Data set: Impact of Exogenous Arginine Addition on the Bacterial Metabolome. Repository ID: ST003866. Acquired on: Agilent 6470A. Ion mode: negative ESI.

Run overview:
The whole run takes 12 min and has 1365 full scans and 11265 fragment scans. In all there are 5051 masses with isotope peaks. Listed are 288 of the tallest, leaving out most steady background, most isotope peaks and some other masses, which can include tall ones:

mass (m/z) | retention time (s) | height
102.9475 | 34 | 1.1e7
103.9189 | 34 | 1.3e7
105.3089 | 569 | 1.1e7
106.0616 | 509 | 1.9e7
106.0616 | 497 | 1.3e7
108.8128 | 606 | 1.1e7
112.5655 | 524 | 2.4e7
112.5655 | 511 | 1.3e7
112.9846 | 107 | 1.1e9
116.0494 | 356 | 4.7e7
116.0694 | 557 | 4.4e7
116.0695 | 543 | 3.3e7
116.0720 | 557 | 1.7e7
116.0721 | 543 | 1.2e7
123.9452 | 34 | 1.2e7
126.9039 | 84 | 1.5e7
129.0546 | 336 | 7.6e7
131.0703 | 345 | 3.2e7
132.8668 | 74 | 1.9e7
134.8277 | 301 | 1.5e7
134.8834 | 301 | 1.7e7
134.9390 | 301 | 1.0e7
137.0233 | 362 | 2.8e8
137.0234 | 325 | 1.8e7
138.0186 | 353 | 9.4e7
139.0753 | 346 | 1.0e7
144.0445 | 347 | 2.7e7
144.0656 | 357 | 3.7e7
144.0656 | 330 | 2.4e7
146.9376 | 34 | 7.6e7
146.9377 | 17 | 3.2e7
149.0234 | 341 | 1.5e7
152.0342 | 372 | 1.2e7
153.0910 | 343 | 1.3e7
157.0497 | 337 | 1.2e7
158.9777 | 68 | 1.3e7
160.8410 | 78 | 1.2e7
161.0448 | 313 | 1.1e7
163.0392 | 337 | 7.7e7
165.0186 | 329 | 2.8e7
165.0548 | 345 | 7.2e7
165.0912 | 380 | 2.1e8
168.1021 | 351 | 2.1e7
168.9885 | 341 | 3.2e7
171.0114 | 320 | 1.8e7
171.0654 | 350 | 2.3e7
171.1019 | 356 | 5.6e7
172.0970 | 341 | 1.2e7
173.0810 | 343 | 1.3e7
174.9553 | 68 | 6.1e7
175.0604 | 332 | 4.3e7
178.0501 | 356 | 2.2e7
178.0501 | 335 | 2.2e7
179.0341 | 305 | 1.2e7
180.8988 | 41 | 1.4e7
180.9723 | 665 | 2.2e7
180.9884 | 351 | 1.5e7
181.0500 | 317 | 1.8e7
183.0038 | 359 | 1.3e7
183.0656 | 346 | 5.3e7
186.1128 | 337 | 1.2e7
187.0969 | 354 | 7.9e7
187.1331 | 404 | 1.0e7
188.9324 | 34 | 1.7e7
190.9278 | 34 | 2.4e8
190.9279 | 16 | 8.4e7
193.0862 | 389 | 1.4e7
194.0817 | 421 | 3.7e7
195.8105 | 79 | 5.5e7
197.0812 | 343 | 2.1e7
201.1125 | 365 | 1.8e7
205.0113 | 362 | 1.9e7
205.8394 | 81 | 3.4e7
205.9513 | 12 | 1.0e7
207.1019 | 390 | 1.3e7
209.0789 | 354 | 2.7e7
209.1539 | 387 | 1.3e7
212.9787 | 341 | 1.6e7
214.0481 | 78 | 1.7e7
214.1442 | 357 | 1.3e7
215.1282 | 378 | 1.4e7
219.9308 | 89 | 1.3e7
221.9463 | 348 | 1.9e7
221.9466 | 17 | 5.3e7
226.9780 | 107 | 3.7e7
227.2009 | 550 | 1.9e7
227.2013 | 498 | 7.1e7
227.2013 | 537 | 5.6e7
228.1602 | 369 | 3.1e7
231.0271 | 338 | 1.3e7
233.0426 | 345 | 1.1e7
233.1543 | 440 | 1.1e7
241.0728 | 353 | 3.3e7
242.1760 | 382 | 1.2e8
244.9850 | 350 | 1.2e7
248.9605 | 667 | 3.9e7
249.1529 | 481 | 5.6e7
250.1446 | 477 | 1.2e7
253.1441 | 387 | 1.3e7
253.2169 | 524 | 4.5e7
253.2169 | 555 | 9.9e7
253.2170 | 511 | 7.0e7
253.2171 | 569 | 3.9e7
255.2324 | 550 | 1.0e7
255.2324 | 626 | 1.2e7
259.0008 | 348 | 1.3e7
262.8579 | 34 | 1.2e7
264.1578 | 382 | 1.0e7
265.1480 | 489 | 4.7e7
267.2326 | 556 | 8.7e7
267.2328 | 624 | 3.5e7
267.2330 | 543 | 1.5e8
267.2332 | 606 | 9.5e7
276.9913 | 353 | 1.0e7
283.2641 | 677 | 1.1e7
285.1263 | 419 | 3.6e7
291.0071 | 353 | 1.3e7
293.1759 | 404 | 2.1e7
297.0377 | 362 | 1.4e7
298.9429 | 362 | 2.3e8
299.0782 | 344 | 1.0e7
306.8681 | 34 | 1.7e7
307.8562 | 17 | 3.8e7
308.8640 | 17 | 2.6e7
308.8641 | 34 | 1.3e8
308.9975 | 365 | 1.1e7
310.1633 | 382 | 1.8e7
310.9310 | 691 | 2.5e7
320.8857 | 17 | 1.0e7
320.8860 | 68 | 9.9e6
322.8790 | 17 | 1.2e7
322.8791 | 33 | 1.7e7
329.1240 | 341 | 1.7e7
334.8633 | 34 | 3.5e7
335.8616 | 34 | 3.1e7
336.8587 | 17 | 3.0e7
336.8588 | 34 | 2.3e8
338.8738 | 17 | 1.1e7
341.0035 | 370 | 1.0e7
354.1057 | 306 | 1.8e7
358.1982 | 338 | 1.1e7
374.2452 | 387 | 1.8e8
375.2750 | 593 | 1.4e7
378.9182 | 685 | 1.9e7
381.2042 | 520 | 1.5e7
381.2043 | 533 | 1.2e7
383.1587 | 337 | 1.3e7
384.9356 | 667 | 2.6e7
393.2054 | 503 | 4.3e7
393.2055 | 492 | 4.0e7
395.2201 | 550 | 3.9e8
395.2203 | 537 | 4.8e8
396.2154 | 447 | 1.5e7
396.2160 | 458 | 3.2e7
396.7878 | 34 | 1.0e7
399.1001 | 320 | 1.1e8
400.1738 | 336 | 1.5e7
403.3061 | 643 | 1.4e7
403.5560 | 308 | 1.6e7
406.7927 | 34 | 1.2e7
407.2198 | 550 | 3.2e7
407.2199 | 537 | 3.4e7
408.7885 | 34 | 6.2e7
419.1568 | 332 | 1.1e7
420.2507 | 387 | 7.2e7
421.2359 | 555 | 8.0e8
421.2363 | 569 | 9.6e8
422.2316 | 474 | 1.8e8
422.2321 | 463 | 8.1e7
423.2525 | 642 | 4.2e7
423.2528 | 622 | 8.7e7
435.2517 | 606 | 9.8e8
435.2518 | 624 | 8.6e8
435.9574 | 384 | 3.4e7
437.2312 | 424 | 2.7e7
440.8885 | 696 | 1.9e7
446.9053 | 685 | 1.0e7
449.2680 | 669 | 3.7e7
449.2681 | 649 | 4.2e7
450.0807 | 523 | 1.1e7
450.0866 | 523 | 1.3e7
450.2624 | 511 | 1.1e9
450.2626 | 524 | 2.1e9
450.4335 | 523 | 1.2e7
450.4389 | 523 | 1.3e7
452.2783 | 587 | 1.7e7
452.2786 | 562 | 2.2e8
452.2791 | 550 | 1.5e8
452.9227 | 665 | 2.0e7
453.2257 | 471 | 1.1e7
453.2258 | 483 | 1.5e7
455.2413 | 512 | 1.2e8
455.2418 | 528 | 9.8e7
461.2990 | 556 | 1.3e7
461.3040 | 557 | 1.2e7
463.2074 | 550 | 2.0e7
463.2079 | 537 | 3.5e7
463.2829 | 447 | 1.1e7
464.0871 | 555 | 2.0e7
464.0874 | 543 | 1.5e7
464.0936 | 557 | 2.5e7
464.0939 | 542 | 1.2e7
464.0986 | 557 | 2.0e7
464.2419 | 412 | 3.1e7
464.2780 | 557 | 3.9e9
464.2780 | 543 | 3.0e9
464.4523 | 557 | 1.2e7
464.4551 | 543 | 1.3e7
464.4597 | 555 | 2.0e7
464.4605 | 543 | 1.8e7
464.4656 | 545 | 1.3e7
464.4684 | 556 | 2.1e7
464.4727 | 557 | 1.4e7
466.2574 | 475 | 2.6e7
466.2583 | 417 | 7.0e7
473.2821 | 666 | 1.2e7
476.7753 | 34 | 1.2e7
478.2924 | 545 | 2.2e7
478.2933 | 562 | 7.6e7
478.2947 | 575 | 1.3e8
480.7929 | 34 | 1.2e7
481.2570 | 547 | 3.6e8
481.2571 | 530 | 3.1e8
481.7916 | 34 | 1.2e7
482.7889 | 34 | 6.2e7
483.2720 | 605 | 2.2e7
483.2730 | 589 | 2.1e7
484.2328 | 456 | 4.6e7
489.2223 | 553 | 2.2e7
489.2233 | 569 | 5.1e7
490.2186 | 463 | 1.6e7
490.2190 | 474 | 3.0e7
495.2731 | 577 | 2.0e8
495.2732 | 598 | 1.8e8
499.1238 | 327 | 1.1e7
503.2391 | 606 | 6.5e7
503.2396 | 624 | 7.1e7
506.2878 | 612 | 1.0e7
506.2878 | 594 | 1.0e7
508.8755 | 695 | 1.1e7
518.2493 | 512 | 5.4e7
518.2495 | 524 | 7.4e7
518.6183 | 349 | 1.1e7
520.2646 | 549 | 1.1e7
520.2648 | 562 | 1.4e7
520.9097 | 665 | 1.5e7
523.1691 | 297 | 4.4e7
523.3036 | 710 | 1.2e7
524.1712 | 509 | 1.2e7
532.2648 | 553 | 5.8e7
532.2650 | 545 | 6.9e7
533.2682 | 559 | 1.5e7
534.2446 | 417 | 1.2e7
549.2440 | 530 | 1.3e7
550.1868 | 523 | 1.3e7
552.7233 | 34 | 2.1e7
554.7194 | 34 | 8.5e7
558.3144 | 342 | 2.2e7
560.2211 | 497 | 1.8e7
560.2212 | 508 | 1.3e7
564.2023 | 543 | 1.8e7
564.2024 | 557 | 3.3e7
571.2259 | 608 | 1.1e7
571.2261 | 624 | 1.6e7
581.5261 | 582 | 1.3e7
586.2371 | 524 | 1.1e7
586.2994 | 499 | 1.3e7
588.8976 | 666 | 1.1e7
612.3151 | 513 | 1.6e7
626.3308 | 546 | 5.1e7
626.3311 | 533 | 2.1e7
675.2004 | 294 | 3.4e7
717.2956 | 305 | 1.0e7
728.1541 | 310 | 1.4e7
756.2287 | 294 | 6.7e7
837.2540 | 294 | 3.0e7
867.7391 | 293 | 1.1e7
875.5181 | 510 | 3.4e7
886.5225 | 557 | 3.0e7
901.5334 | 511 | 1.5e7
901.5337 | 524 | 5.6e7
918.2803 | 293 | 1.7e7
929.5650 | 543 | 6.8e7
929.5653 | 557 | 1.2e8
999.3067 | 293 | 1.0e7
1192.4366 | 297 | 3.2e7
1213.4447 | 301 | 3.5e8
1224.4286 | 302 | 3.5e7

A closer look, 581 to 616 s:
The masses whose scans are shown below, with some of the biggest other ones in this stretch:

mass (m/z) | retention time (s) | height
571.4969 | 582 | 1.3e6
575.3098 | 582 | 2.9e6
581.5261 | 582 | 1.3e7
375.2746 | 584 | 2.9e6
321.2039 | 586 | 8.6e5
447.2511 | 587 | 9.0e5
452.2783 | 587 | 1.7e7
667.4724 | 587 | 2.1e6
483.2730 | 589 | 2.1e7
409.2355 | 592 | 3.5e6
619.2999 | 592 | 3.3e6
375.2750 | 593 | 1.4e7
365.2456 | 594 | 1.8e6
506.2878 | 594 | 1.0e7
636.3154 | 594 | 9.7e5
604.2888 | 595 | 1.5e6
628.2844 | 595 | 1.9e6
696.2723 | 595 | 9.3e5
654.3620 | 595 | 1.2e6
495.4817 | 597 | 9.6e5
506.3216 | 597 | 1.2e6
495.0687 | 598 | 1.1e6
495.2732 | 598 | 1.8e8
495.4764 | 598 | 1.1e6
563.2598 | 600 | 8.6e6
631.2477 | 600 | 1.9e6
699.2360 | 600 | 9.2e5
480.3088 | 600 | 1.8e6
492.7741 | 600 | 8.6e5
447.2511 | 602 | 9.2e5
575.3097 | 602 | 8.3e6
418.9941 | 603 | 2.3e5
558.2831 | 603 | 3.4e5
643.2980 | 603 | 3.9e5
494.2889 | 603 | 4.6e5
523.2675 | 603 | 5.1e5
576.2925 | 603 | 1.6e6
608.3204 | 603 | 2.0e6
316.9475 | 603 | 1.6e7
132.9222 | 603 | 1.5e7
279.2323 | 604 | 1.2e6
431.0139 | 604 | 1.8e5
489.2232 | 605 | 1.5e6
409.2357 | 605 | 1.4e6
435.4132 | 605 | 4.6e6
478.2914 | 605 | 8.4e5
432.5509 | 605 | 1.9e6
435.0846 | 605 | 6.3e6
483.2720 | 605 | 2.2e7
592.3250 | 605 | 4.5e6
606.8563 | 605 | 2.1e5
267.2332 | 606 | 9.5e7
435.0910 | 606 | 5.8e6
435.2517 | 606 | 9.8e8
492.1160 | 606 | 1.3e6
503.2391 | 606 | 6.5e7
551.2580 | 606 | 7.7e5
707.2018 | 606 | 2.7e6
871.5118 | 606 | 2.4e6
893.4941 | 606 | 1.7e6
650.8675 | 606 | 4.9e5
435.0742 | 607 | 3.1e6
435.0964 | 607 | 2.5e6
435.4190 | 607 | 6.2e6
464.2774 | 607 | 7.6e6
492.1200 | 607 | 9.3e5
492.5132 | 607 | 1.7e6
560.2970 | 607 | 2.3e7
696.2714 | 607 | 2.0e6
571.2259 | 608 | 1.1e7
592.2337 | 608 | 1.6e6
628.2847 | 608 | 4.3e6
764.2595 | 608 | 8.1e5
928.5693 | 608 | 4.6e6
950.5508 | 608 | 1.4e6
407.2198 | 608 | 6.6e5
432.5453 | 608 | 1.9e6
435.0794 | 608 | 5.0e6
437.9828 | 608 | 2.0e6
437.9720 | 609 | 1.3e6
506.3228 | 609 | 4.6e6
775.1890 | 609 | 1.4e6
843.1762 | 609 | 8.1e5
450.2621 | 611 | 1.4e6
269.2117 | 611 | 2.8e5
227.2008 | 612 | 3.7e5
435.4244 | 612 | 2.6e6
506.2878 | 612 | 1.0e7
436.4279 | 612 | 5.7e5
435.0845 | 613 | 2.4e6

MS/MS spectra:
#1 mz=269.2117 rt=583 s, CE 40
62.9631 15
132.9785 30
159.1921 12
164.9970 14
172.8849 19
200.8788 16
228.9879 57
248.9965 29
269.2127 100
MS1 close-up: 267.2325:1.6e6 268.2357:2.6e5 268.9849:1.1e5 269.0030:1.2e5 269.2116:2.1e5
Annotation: Tentative composition C16H29O3-. Possibly formed in the source. Much of the strong signal is not assigned to this ion. The spectrum may be mixed.

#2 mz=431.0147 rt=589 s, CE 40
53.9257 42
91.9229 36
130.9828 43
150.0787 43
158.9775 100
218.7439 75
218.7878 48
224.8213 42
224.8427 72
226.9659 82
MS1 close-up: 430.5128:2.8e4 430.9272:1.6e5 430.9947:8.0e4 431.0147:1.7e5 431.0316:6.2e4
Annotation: Reads as inorganic or metal-containing ion. The spectrum may be mixed.

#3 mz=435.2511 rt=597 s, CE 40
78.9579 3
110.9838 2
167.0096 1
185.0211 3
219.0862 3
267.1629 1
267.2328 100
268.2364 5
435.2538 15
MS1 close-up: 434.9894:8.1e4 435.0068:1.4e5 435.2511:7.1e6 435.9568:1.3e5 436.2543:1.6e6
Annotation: Lipid LPA 18:1 (C21H41O7P, [M-H]-); chains and positions are not fixed.
Peak formulas, by exact mass:
267.2328: C17H31O2- (C4H9O5P lost)
435.2538: precursor

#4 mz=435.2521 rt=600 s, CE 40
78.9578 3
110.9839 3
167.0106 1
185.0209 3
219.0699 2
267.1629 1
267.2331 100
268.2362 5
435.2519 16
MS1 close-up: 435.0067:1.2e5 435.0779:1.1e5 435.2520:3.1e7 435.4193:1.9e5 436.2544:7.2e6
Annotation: Lipid LPA 18:1 (C21H41O7P, [M-H]-); chains and positions are not fixed.
Peak formulas, by exact mass:
267.2331: C17H31O2- (C4H9O5P lost)
435.2519: precursor

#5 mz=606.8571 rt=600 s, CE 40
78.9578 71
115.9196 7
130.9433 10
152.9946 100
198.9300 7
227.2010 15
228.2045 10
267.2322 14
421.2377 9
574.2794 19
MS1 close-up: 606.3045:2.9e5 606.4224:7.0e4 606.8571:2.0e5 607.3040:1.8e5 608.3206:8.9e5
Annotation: Reads as inorganic or metal-containing ion. This scan alone may not settle the call. The spectrum may be mixed.

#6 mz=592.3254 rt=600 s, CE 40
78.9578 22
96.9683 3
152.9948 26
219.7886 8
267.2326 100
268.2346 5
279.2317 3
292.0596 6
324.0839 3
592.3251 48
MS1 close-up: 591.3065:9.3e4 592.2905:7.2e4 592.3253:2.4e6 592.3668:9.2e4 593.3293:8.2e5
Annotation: Likely formula C28H52NO10P ([M-H]-, ion C28H51NO10P-).
Possible structures for C28H52NO10P [M-H]- (probability):
CCCCCCCC=CCCCCCCCC(=O)OCC(O)COP(=O)(O)OCC(NC(=O)CCCC)C(=O)O (28%)
CCCCCCCC=CCCCCCCCC(=O)NC(COP(=O)(O)OCC(O)COC(=O)CCCC)C(=O)O (7%)
CCCCCCCCC=CCCCCCCCC(=O)OCC(O)COP(=O)(O)OCC(NC(=O)CCC)C(=O)O (5%)
CCCCCCC=CCCCCCCCC(=O)OCC(O)COP(=O)(O)OCC(NC(=O)CCCCC)C(=O)O (3%)
something else (57%)
Peak formulas, by exact mass:
78.9578: O3P-
152.9948: C3H6O5P-
267.2326: C17H31O2-
592.3251: precursor

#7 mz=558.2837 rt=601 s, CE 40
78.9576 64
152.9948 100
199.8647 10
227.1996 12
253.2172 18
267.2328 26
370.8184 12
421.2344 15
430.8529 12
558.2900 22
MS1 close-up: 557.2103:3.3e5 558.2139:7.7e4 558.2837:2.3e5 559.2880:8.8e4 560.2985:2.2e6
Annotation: A weak lead: LPS 21:4, C27H46NO9P, [M-H]-.
Peak formulas, by exact mass:
78.9576: O3P-
152.9948: C3H6O5P-
227.1996: C14H27O2-
253.2172: C16H29O2-
267.2328: C17H31O2-
421.2344: C20H38O7P- (C7H7NO2 lost)

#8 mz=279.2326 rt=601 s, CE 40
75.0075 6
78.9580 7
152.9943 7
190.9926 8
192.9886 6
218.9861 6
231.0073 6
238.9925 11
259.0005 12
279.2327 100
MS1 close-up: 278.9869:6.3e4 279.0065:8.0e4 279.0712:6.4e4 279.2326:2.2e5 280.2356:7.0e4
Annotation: Tentative composition C18H31O2-. Possibly formed in the source.

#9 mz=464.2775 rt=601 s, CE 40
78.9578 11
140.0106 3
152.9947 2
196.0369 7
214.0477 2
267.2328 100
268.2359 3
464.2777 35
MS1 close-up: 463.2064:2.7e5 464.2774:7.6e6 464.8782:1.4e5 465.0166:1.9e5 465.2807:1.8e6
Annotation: LPE 17:1, C22H44NO7P, [M-H]-; lysophosphatidylethanolamine by its class-specific fragments.
Peak formulas, by exact mass:
78.9578: O3P-
196.0369: C5H11NO5P-
267.2328: C17H31O2- (C5H12NO5P lost)
464.2777: precursor

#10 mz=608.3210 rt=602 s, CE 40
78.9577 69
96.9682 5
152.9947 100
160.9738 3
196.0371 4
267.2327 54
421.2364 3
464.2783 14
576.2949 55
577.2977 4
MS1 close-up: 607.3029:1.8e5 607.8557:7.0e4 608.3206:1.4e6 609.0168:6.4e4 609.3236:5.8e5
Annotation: Tentative composition C28H51NO11P-.
Peak formulas, by exact mass:
78.9577: O3P-
96.9682: H2O4P-
152.9947: C3H6O5P-
196.0371: C5H11NO5P-
267.2327: C17H31O2-
464.2783: C22H43NO7P- (C6H8O4 lost)
576.2949: C27H47NO10P- (CH4O lost)

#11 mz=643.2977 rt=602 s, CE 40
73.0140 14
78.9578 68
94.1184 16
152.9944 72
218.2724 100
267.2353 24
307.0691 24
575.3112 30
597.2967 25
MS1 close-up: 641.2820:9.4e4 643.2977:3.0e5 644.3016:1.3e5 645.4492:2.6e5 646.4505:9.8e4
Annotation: Tentative composition C28H49N2NaO11P-. Another ion of the same compound would help confirm this.

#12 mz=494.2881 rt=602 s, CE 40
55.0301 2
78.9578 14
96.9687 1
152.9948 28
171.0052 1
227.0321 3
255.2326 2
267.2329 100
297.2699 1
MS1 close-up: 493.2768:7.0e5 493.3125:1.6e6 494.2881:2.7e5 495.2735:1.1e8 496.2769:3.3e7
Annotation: Likely formula C23H46NO8P ([M-H]-, ion C23H45NO8P-).
Possible structures for C23H46NO8P [M-H]- (probability):
CCCCCCCC=CCCCCCCCC(=O)OCC(O)COP(=O)(O)OCC(N)CO (in silico) (16%)
CCCCCCC1CC1CCCCCCCC(=O)OCC(O)COP(=O)(O)OCC(N)CO (in silico) (4%)
something else (80%)
Peak formulas, by exact mass:
78.9578: O3P-
152.9948: C3H6O5P-
267.2329: C17H31O2-

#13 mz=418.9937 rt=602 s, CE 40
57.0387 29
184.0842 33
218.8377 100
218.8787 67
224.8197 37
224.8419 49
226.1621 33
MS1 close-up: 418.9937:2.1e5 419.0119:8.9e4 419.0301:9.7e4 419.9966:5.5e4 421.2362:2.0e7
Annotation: Reads as inorganic or metal-containing ion.

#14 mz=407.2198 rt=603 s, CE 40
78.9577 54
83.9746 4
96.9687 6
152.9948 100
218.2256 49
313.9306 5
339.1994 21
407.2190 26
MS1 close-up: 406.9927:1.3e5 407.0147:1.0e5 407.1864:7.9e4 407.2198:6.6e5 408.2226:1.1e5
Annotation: A weak lead: LPA 16:1, C19H37O7P, [M-H]-.
Peak formulas, by exact mass:
78.9577: O3P-
96.9687: H2O4P-
152.9948: C3H6O5P-
407.2190: precursor

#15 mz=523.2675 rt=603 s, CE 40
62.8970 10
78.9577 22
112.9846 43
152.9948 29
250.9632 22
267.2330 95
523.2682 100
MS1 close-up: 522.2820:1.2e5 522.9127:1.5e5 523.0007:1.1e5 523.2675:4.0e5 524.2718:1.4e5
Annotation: Tentative composition C24H44O10P-.
Peak formulas, by exact mass:
78.9577: O3P-
152.9948: C3H6O5P-
267.2330: C17H31O2-
523.2682: precursor

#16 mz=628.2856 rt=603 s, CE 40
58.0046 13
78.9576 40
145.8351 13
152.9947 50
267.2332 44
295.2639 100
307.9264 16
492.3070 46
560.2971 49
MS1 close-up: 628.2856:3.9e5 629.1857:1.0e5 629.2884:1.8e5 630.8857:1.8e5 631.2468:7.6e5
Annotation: Tentative composition C28H48NNaO11P-. Another ion of the same compound would help confirm this.
Peak formulas, by exact mass:
78.9576: O3P-
267.2332: C17H31O2-
295.2639: C19H35O2-

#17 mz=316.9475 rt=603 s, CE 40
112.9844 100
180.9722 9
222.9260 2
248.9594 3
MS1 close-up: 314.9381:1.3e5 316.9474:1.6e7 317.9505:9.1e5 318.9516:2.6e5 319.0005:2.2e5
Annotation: Probably not a sample metabolite as such: salt cluster ion, C5HO6F6Na2-.

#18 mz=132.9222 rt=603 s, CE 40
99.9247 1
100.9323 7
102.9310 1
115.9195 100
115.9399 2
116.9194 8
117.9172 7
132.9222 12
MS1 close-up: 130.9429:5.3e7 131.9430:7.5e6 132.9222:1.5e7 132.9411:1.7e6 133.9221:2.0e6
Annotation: Reads as inorganic or metal-containing ion. This scan alone may not settle the call.

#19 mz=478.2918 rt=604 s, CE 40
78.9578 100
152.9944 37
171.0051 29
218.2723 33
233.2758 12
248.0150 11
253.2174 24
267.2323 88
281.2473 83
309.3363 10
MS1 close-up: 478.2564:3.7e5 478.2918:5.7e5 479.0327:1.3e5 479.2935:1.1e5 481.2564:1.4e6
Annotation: Likely formula C23H46NO7P ([M-H]-, ion C23H45NO7P-).
Peak formulas, by exact mass:
78.9578: O3P-
152.9944: C3H6O5P-
171.0051: C3H8O6P-
253.2174: C16H29O2-
267.2323: C17H31O2-
281.2473: C18H33O2- (C5H12NO5P lost)

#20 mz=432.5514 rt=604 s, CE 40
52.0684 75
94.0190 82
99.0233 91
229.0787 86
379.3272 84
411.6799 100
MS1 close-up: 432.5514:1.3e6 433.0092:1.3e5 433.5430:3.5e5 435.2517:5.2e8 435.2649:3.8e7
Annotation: Reads as inorganic or metal-containing ion. This scan alone may not settle the call.

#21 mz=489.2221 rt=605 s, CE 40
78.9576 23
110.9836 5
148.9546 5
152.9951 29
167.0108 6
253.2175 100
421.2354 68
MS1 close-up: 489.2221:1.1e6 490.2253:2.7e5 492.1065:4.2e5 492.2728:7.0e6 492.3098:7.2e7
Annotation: Likely formula C20H39O7P ([M-H+HCOONa]-, ion C21H39NaO9P-). Another ion of the same compound would help confirm this.
Peak formulas, by exact mass:
78.9576: O3P-
253.2175: C16H29O2-

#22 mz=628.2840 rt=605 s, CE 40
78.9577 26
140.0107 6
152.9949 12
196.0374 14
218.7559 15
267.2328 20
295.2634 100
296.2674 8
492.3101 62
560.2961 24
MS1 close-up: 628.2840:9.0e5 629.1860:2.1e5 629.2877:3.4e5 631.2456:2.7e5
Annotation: Ion formula C28H48NNaO11P-; adduct and structure open. Another ion of the same compound would help confirm this.
Peak formulas, by exact mass:
78.9577: O3P-
267.2328: C17H31O2-
295.2634: C19H35O2-

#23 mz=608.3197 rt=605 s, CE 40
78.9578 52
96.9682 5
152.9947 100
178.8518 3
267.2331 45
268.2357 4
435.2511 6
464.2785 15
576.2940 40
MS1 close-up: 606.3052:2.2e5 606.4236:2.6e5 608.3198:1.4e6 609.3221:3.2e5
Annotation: Tentative composition C28H51NO11P-.
Peak formulas, by exact mass:
78.9578: O3P-
96.9682: H2O4P-
152.9947: C3H6O5P-
267.2331: C17H31O2-
435.2511: C21H40O7P- (C7H11NO4 lost)
464.2785: C22H43NO7P- (C6H8O4 lost)
576.2940: C27H47NO10P- (CH4O lost)

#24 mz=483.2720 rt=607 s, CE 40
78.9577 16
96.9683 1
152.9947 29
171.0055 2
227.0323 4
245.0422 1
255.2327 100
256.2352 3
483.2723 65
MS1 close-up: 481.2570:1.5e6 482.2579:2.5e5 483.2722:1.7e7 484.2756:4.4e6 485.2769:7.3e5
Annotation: Level 3: LPG 16:0 | C22H45O9P | [M-H]-. Branching and the place of the chain on the backbone are not determined.
Peak formulas, by exact mass:
78.9577: O3P-
152.9947: C3H6O5P-
255.2327: C16H31O2-
483.2723: precursor

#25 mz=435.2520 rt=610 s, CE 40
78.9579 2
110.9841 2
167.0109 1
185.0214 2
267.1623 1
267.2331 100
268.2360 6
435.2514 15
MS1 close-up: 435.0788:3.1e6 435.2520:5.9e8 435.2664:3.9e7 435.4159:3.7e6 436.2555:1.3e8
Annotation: Lipid LPA 18:1 (C21H41O7P, [M-H]-); chains and positions are not fixed.
Peak formulas, by exact mass:
267.2331: C17H31O2- (C4H9O5P lost)
435.2514: precursor

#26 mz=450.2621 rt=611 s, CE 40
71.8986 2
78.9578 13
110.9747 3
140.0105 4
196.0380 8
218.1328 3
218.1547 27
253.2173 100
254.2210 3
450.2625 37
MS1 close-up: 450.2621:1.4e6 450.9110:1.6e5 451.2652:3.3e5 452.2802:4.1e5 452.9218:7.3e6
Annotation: LPE 16:1, C21H42NO7P, [M-H]-; lysophosphatidylethanolamine by its class-specific fragments. The chain is known only by its carbons and double bonds.
Peak formulas, by exact mass:
78.9578: O3P-
218.1547: C14H20NO-
253.2173: C16H29O2- (C5H12NO5P lost)
450.2625: precursor

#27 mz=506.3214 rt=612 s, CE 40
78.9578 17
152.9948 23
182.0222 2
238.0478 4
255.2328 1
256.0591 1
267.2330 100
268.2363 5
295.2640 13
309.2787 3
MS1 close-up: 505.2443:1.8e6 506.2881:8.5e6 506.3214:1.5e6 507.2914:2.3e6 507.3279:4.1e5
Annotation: Tentative composition C25H49NO7P-. The spectrum may be mixed.
Peak formulas, by exact mass:
78.9578: O3P-
152.9948: C3H6O5P-
267.2330: C17H31O2-
295.2640: C19H35O2-

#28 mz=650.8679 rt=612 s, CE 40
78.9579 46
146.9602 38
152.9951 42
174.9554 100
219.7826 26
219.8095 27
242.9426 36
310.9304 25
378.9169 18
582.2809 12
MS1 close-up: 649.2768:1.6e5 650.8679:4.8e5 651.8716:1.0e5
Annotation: Reads as inorganic or metal-containing ion.

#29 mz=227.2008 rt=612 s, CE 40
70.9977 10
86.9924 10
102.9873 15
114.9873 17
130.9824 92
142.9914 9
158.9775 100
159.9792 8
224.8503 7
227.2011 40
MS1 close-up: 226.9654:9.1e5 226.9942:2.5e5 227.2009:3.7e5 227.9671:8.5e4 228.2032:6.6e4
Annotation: Tentative composition C14H27O2-. Possibly formed in the source. Much of the strong signal is not assigned to this ion. The spectrum may be mixed.

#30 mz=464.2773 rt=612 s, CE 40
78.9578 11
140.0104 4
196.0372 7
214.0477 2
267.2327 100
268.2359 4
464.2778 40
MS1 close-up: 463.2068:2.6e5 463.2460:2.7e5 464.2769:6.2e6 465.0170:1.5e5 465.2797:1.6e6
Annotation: Lipid: LPE 17:1 (C22H44NO7P, [M-H]-). The chain is known only by its carbons and double bonds.
Peak formulas, by exact mass:
78.9578: O3P-
196.0372: C5H11NO5P-
267.2327: C17H31O2- (C5H12NO5P lost)
464.2778: precursor

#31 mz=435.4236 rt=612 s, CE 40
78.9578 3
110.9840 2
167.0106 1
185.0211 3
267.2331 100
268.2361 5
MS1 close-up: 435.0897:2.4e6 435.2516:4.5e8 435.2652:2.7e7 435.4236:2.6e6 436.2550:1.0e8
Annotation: Tentative formulas, best first: C29H55O2-, score 0.25. The spectrum may be mixed.

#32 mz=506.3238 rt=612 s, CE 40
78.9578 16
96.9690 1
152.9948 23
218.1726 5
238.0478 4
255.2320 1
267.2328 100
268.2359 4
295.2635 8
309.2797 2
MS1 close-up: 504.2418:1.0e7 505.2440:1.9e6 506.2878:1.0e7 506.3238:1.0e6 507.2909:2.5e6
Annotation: Tentative composition C25H49NO7P-. The spectrum may be mixed.
Peak formulas, by exact mass:
78.9578: O3P-
152.9948: C3H6O5P-
238.0478: C7H13NO6P-
267.2328: C17H31O2-
295.2635: C19H35O2-

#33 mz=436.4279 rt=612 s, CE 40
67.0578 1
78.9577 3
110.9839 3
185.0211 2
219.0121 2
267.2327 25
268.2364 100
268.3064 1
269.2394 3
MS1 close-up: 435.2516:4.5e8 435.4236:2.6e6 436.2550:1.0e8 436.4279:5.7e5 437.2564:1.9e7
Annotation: Tentative formulas, best first: C27H54N3O-, score 0.47. The spectrum may be mixed.

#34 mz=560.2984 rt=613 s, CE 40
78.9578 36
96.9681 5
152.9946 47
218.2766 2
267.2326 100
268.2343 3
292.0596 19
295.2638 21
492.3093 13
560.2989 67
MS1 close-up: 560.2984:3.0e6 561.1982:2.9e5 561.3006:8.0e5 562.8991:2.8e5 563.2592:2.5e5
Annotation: Likely formula C27H48NO9P ([M-H]-, ion C27H47NO9P-).
Peak formulas, by exact mass:
78.9578: O3P-
96.9681: H2O4P-
152.9946: C3H6O5P-
267.2326: C17H31O2-
295.2638: C19H35O2-
560.2989: precursor

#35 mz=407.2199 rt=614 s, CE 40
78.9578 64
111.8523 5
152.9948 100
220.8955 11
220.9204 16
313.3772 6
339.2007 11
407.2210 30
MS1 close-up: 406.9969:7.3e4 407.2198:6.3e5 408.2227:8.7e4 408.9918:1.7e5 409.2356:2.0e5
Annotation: A weak lead: LPA 16:1, C19H37O7P, [M-H]-.
Peak formulas, by exact mass:
78.9578: O3P-
152.9948: C3H6O5P-
407.2210: precursor

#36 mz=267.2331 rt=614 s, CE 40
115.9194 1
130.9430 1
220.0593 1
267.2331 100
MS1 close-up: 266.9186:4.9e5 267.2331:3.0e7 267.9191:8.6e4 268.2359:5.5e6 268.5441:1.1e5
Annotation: This mass peaks at the same time as that of scan 3, whose fragments include this mass, so it may be a piece broken off in the ion source. From this scan alone: Ion formula C17H31O2-; adduct and structure open. Possibly formed in the source.

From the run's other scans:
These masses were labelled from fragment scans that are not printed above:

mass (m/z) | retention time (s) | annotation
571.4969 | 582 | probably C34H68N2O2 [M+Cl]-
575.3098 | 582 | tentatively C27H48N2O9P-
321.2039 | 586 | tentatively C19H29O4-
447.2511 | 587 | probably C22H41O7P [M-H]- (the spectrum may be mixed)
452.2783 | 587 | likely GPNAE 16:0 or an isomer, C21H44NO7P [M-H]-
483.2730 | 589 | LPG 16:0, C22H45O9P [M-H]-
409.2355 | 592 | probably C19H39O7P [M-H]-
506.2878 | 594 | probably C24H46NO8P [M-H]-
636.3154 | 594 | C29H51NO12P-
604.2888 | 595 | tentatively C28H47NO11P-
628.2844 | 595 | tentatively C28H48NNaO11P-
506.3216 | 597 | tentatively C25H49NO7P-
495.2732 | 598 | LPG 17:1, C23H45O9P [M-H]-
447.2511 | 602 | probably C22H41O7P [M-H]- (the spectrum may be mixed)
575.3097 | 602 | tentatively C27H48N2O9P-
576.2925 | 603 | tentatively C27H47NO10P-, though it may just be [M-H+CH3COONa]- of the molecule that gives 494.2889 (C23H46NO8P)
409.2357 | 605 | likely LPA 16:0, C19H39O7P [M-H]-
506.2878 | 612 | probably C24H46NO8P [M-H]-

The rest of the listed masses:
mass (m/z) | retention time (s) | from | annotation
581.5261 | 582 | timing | probably [M+HCOO]- of the molecule that gives 571.4969 (C34H68N2O2)
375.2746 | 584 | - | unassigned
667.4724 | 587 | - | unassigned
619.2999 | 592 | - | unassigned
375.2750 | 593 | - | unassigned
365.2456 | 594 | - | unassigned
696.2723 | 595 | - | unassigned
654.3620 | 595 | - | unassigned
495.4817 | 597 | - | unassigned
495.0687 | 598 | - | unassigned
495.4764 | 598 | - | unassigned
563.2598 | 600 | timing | probably [M-H+HCOONa]- of the molecule that gives 495.2732 (LPG 17:1)
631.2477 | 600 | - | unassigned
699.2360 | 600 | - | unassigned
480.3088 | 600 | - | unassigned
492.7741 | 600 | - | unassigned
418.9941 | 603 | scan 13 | probably an inorganic or metal-containing ion
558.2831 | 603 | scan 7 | tentatively LPS 21:4, C27H46NO9P [M-H]-
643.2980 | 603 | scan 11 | tentatively C28H49N2NaO11P-
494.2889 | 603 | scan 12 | probably C23H46NO8P [M-H]-
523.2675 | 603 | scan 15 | tentatively C24H44O10P-
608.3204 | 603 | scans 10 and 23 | tentatively C28H51NO11P-
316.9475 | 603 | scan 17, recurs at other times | probably a salt cluster ion (perhaps background, or a peak's tail)
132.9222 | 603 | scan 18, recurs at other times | probably an inorganic or metal-containing ion (perhaps background, or a peak's tail)
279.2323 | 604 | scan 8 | tentatively C18H31O2-
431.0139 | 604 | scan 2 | probably an inorganic or metal-containing ion
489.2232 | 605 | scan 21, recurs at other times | probably C20H39O7P [M-H+HCOONa]- (perhaps background, or a peak's tail)
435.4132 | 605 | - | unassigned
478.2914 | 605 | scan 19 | probably C23H46NO7P [M-H]-
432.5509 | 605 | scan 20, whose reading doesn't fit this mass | unassigned
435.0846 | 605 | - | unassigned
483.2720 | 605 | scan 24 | LPG 16:0, C22H45O9P [M-H]-
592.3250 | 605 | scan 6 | probably C28H52NO10P [M-H]-
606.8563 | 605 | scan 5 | probably an inorganic or metal-containing ion
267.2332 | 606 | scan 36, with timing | C17H31O2-, probably an in-source fragment of the molecule that gives 435.2517 (LPA 18:1)
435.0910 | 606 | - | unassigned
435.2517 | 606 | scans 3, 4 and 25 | LPA 18:1, C21H41O7P [M-H]-
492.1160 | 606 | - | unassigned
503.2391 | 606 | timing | probably [M-H+HCOONa]- of the molecule that gives 435.2517 (LPA 18:1)
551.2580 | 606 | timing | probably [M-H+HCOONa]- of the molecule that gives 483.2720 (LPG 16:0)
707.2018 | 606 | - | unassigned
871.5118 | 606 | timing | probably [2M-H]- of the molecule that gives 435.2517 (LPA 18:1)
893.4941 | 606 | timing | probably [2M+Na-2H]- of the molecule that gives 435.2517 (LPA 18:1)
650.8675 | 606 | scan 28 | probably an inorganic or metal-containing ion
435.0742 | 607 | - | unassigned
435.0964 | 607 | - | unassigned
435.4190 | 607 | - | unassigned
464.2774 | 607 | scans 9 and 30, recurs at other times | LPE 17:1, C22H44NO7P [M-H]- (perhaps background, or a peak's tail)
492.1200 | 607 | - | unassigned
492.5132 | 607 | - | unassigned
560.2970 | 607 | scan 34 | probably C27H48NO9P [M-H]-
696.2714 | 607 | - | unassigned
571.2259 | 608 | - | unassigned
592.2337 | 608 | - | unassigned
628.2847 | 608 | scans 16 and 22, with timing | probably [M-H+HCOONa]- of the molecule that gives 560.2970 (C27H48NO9P)
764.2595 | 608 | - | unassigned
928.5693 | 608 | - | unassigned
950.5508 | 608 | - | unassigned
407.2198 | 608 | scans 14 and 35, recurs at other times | tentatively LPA 16:1, C19H37O7P [M-H]- (perhaps background, or a peak's tail)
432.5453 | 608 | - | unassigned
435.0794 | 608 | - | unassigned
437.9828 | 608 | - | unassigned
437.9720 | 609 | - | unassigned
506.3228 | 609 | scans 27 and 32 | tentatively C25H49NO7P- (the spectrum may be mixed)
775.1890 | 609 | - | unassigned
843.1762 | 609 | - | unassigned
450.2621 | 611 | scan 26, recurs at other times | LPE 16:1, C21H42NO7P [M-H]- (perhaps background, or a peak's tail)
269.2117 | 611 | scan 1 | tentatively C16H29O3- (the spectrum may be mixed)
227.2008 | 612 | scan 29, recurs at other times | tentatively C14H27O2- (the spectrum may be mixed) (perhaps background, or a peak's tail)
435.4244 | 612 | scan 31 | unassigned
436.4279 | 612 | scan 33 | unassigned
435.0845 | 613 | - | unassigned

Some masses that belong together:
- At 582 s, 2 masses probably come from one molecule, C34H68N2O2: 571.4969 [M+Cl]- and 581.5261 [M+HCOO]-.
- At 598 s, 2 masses probably come from one molecule, LPG 17:1 (C23H45O9P): 495.2732 [M-H]- and 563.2598 [M-H+HCOONa]-.
- At 605 s, 2 masses probably come from one molecule, LPG 16:0 (C22H45O9P): 483.2720 [M-H]- and 551.2580 [M-H+HCOONa]-.
- At 606 s, 5 masses probably come from one molecule, LPA 18:1 (C21H41O7P): 435.2517 [M-H]-, 503.2391 [M-H+HCOONa]-, 871.5118 [2M-H]-, 893.4941 [2M+Na-2H]- and 267.2332 fragment.
- At 607 s, 2 masses probably come from one molecule, C27H48NO9P: 560.2970 [M-H]- and 628.2847 [M-H+HCOONa]-.